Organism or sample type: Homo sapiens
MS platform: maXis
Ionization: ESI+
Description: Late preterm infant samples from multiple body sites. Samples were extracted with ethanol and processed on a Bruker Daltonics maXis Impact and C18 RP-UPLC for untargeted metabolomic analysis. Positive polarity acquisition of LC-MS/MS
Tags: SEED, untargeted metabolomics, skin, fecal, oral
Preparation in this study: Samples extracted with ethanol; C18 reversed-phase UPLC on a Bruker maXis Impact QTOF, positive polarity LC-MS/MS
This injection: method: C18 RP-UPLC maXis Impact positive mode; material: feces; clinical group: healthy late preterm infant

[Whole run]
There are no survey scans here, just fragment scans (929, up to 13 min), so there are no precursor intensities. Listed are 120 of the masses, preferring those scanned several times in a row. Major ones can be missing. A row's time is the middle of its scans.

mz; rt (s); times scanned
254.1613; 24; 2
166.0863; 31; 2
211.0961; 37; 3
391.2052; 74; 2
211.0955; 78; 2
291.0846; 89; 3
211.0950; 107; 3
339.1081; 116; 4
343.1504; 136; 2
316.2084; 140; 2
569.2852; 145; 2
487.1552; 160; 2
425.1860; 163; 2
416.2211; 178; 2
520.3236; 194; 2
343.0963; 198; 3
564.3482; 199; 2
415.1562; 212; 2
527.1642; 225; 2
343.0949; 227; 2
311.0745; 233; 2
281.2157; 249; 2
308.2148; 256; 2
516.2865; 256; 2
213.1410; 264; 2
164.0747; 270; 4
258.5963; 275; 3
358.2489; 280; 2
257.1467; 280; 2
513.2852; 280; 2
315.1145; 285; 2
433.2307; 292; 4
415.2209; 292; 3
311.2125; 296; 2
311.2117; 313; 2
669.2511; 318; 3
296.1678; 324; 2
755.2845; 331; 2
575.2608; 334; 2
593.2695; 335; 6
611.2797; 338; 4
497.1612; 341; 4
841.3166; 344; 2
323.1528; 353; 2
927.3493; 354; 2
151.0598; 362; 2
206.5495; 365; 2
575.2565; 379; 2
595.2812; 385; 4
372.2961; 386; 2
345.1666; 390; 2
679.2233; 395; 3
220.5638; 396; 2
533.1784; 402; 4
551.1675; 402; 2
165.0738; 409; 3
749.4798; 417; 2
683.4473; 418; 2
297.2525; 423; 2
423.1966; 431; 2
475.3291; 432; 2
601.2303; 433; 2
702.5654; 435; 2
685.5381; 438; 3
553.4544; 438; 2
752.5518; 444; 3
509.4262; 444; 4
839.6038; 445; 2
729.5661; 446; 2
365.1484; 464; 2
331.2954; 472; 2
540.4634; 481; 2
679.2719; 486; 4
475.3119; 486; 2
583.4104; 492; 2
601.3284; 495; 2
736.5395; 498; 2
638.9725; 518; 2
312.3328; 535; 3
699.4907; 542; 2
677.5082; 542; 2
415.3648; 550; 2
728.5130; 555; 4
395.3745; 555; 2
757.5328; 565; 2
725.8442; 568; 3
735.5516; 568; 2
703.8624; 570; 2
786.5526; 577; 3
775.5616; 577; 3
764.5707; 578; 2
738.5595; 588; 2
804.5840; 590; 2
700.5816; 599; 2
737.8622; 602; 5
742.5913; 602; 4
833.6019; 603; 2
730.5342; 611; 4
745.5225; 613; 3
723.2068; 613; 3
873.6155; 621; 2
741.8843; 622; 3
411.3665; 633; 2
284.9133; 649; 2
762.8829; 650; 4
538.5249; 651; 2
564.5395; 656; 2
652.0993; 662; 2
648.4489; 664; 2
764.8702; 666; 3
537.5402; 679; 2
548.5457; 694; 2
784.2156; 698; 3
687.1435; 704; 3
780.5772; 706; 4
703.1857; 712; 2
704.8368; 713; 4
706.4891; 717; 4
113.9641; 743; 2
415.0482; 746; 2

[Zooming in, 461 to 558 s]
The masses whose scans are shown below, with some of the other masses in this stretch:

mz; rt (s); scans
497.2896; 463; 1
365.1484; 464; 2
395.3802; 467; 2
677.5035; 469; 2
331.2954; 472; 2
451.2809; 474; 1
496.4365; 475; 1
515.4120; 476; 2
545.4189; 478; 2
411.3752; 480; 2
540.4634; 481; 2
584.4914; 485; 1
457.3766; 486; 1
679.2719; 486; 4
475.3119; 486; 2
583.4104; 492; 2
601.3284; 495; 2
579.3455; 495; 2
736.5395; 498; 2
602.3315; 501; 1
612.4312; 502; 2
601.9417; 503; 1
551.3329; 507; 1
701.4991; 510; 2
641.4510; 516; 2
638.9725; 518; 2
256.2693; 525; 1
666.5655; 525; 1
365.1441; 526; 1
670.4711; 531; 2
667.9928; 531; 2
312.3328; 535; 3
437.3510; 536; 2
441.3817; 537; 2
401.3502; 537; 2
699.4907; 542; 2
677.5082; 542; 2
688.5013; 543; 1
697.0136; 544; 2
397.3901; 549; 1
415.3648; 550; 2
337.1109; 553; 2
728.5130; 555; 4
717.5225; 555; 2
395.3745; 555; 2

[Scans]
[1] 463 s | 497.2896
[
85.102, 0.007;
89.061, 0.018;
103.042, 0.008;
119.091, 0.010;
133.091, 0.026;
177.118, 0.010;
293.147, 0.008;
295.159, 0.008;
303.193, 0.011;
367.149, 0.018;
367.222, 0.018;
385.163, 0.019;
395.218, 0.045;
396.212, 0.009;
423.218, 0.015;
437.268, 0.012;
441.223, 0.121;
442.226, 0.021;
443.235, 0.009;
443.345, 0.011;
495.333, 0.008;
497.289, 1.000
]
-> By mass alone: 89.061 C4H9O2+, 85.102 C6H13+. Formula: undetermined. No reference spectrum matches.

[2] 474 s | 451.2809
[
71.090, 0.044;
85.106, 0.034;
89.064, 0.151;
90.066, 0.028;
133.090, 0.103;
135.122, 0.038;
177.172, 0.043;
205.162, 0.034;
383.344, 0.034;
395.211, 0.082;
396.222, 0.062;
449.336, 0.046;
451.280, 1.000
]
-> Tentative composition C27H40NaO4+. Another ion of the same compound would help confirm this.

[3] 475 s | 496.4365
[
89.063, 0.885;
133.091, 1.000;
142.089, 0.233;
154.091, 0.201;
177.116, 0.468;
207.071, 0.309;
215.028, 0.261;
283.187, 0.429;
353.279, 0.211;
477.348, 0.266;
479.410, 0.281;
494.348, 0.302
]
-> Neutral losses: NH3 to 479.410. By mass alone: 142.089 C7H12NO2+. Formula: undetermined. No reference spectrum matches.

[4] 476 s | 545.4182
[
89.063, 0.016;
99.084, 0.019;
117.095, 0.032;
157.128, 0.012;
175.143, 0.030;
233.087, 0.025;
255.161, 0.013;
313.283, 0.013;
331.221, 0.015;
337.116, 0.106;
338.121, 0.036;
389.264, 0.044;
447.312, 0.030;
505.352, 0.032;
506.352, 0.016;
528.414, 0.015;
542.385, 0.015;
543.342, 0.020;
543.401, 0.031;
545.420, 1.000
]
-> Tentative composition C32H58NaO5+. Another ion of the same compound would help confirm this.

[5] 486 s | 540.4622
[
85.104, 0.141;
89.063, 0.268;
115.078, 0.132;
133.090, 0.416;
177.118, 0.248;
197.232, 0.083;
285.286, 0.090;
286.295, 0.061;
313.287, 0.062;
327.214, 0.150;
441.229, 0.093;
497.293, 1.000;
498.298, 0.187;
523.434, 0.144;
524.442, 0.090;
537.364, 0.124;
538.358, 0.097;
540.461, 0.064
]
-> Tentative composition C32H62NO5+. This scan alone may not settle the call. Some main peaks are unassigned, so the spectrum may be mixed.

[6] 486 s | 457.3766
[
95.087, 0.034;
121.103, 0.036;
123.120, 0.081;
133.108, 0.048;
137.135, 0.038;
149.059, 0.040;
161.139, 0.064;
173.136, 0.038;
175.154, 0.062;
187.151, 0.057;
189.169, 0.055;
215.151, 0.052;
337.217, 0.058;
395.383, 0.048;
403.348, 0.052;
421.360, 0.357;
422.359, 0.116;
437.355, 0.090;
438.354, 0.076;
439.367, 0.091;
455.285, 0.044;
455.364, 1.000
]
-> Neutral losses: 2 H2O to 421.360. Ranked ion formulas (unconfirmed): C24H49N4O4+ 0.26. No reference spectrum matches.

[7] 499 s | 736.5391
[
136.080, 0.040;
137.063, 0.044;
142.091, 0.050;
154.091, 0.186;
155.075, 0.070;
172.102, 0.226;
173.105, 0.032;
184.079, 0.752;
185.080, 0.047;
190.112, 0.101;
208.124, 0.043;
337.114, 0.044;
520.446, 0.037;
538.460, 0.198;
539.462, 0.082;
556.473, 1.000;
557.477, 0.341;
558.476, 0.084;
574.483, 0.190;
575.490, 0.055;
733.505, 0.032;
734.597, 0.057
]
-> Neutral losses: C6H10O5 to 574.483, C6H12O6 to 556.473. Formula: undetermined. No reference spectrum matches.

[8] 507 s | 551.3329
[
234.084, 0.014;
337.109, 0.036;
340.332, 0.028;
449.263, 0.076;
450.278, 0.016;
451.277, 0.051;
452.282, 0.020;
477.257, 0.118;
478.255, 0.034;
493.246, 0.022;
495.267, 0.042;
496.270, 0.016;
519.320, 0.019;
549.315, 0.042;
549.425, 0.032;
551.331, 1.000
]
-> Tentative composition C33H44FN2O4+. This scan alone may not settle the call.
Assigned peaks: m/z 477.257 C29H34FN2O3+ (C4H10O lost); m/z 493.246 C29H34FN2O4+ (C4H10 lost); m/z 495.267 C29H36FN2O4+ (C4H8 lost); m/z 519.320 C32H43N2O4+ (CHF lost); m/z 551.331 precursor
Possible structures for C33H43FN2O4 [M+H]+ (probability): Cc1nc2c(cc(C3CCC(C)(C)CC3)n2C)c(-c2cc(F)c3c(c2C)CCCO3)c1C(OC(C)(C)C)C(=O)O (0.27); other (0.73)

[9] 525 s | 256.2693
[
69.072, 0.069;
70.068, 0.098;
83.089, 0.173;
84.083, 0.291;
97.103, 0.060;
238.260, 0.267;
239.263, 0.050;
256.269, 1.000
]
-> Neutral losses: H2O to 238.260. Formula: undetermined. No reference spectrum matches.

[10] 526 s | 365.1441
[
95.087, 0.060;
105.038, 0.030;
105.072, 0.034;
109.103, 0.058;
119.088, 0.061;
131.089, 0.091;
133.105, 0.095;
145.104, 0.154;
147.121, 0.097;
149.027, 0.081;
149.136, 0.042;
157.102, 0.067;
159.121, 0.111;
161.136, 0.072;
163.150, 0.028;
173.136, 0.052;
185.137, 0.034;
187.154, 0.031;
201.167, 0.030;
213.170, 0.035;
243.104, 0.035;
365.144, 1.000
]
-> By mass alone: 163.150 C12H19+, 109.103 C8H13+, 95.087 C7H11+. Ranked ion formulas (unconfirmed): C20H21N4OS+ 0.26. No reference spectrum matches.

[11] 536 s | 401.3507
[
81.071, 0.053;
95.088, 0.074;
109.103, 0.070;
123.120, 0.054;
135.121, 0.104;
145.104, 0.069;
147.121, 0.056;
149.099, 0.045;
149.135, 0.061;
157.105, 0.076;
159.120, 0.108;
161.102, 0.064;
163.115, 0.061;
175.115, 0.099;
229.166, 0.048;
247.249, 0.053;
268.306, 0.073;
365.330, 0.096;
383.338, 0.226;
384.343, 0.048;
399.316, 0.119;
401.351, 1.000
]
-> Neutral losses: 2 H2O to 365.330. By mass alone: 109.103 C8H13+, 81.071 C6H9+. Formula: undetermined. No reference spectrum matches.

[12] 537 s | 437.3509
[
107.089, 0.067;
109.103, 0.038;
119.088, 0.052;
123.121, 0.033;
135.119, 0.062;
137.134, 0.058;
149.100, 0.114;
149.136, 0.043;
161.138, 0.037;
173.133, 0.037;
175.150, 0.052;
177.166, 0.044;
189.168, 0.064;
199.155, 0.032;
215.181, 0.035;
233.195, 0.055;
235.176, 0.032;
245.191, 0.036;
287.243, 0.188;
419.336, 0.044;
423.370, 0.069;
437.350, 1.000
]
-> By mass alone: 137.134 C10H17+, 109.103 C8H13+. Formula: undetermined. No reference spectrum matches.

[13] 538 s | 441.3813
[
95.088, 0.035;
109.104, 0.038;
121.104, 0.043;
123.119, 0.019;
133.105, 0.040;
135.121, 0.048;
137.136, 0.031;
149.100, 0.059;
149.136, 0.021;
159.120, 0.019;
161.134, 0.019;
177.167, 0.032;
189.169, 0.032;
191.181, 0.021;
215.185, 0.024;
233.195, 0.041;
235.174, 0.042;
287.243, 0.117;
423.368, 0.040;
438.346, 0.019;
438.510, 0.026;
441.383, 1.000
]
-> By mass alone: 123.119 C9H15+, 95.088 C7H11+. Formula: undetermined. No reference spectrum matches.

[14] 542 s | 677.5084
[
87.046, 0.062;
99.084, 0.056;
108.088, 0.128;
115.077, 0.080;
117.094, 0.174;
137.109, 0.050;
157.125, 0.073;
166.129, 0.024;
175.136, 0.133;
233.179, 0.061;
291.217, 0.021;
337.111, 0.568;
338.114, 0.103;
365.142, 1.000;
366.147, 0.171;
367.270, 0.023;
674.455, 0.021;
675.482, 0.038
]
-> Tentative composition C37H70N2NaO7+. This scan alone may not settle the call.

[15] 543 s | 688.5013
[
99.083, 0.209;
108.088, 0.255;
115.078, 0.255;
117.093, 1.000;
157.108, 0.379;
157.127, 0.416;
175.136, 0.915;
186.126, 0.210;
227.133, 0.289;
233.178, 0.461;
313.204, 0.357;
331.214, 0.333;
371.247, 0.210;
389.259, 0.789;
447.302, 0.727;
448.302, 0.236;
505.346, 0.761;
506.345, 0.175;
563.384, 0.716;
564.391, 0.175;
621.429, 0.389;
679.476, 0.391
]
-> Tentative composition C37H70NO10+. Another ion of the same compound would help confirm this.
Assigned peaks: m/z 117.093 C6H13O2+; m/z 313.204 C17H29O5+; m/z 331.214 C17H31O6+; m/z 389.259 C20H37O7+; m/z 447.302 C23H43O8+; m/z 563.384 C29H55O10+

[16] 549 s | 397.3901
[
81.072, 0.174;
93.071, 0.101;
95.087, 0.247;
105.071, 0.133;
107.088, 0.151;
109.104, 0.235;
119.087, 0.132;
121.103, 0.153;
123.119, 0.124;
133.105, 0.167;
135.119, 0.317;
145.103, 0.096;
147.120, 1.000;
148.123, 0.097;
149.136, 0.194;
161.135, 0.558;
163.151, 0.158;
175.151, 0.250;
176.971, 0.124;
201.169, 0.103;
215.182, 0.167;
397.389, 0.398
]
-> By mass alone: 135.119 C10H15+, 123.119 C9H15+, 121.103 C9H13+, 95.087 C7H11+, 93.071 C7H9+. Formula: undetermined. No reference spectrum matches.

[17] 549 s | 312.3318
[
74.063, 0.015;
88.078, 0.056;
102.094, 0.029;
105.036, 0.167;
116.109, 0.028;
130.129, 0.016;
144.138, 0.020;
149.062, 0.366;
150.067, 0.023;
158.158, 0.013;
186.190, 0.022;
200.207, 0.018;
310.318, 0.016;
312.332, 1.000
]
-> By mass alone: 102.094 C5H12NO+, 88.078 C4H10NO+. Formula: undetermined. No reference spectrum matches.

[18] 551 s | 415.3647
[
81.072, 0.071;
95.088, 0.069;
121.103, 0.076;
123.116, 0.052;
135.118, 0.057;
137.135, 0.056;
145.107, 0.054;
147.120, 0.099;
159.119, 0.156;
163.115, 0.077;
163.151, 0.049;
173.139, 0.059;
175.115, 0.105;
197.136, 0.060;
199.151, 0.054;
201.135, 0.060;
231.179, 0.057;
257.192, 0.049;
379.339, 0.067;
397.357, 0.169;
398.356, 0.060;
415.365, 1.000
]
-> Neutral losses: H2O to 397.357. By mass alone: 135.118 C10H15+, 121.103 C9H13+, 81.072 C6H9+. Formula: undetermined. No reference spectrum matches.

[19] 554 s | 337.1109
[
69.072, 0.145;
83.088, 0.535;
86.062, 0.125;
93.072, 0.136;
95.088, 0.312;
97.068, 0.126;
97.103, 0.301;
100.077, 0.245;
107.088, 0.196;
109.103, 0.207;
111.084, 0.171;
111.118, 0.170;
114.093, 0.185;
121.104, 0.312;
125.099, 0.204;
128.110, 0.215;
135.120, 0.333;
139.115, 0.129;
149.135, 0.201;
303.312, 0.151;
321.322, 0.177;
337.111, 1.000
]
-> By mass alone: 149.135 C11H17+, 114.093 C6H12NO+, 111.118 C8H15+, 109.103 C8H13+, 97.103 C7H13+, 95.088 C7H11+, 93.072 C7H9+, 86.062 C4H8NO+. Formula: undetermined. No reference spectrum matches.

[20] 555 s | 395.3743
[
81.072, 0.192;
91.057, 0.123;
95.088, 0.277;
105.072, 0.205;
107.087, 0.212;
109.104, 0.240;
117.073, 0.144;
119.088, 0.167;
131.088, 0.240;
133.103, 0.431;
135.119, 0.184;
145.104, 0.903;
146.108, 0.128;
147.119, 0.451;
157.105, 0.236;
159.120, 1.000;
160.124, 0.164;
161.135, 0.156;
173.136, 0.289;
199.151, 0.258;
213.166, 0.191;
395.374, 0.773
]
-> By mass alone: 107.087 C8H11+. Formula: undetermined. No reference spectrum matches.

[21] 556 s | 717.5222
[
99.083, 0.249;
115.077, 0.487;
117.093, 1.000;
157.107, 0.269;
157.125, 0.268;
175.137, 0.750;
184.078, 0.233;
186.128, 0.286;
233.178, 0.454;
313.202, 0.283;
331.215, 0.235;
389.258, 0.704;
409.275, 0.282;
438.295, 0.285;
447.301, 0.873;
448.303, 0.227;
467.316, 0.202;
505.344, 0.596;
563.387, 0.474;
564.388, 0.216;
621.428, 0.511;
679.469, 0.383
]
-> By mass alone: 157.125 C9H17O2+, 117.093 C6H13O2+, 115.077 C6H11O2+. Formula: undetermined. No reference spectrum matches.

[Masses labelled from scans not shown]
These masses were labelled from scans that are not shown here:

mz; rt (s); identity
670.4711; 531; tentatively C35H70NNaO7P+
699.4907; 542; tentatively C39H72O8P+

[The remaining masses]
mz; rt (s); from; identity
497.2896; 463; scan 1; not assigned
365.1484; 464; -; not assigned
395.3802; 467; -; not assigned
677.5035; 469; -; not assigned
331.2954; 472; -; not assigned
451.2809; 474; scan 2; tentatively C27H40NaO4+
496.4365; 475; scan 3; not assigned
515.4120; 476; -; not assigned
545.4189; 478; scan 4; tentatively C32H58NaO5+
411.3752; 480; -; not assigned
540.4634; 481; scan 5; tentatively C32H62NO5+ (the spectrum may be mixed)
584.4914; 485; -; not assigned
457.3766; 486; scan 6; not assigned
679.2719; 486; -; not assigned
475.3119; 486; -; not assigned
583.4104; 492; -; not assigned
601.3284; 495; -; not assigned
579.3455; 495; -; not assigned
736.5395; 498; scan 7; not assigned
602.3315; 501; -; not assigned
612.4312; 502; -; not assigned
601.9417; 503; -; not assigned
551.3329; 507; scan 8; tentatively C33H44FN2O4+
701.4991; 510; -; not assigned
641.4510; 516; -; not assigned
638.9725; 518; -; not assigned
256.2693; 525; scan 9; not assigned
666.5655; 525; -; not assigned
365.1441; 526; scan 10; not assigned
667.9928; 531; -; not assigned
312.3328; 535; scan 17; not assigned
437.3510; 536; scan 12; not assigned
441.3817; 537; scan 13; not assigned
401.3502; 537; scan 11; not assigned
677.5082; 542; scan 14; tentatively C37H70N2NaO7+
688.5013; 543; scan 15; tentatively C37H70NO10+
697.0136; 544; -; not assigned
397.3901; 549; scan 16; not assigned
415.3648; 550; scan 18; not assigned
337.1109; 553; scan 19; not assigned
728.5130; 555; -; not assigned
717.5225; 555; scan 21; not assigned
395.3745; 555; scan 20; not assigned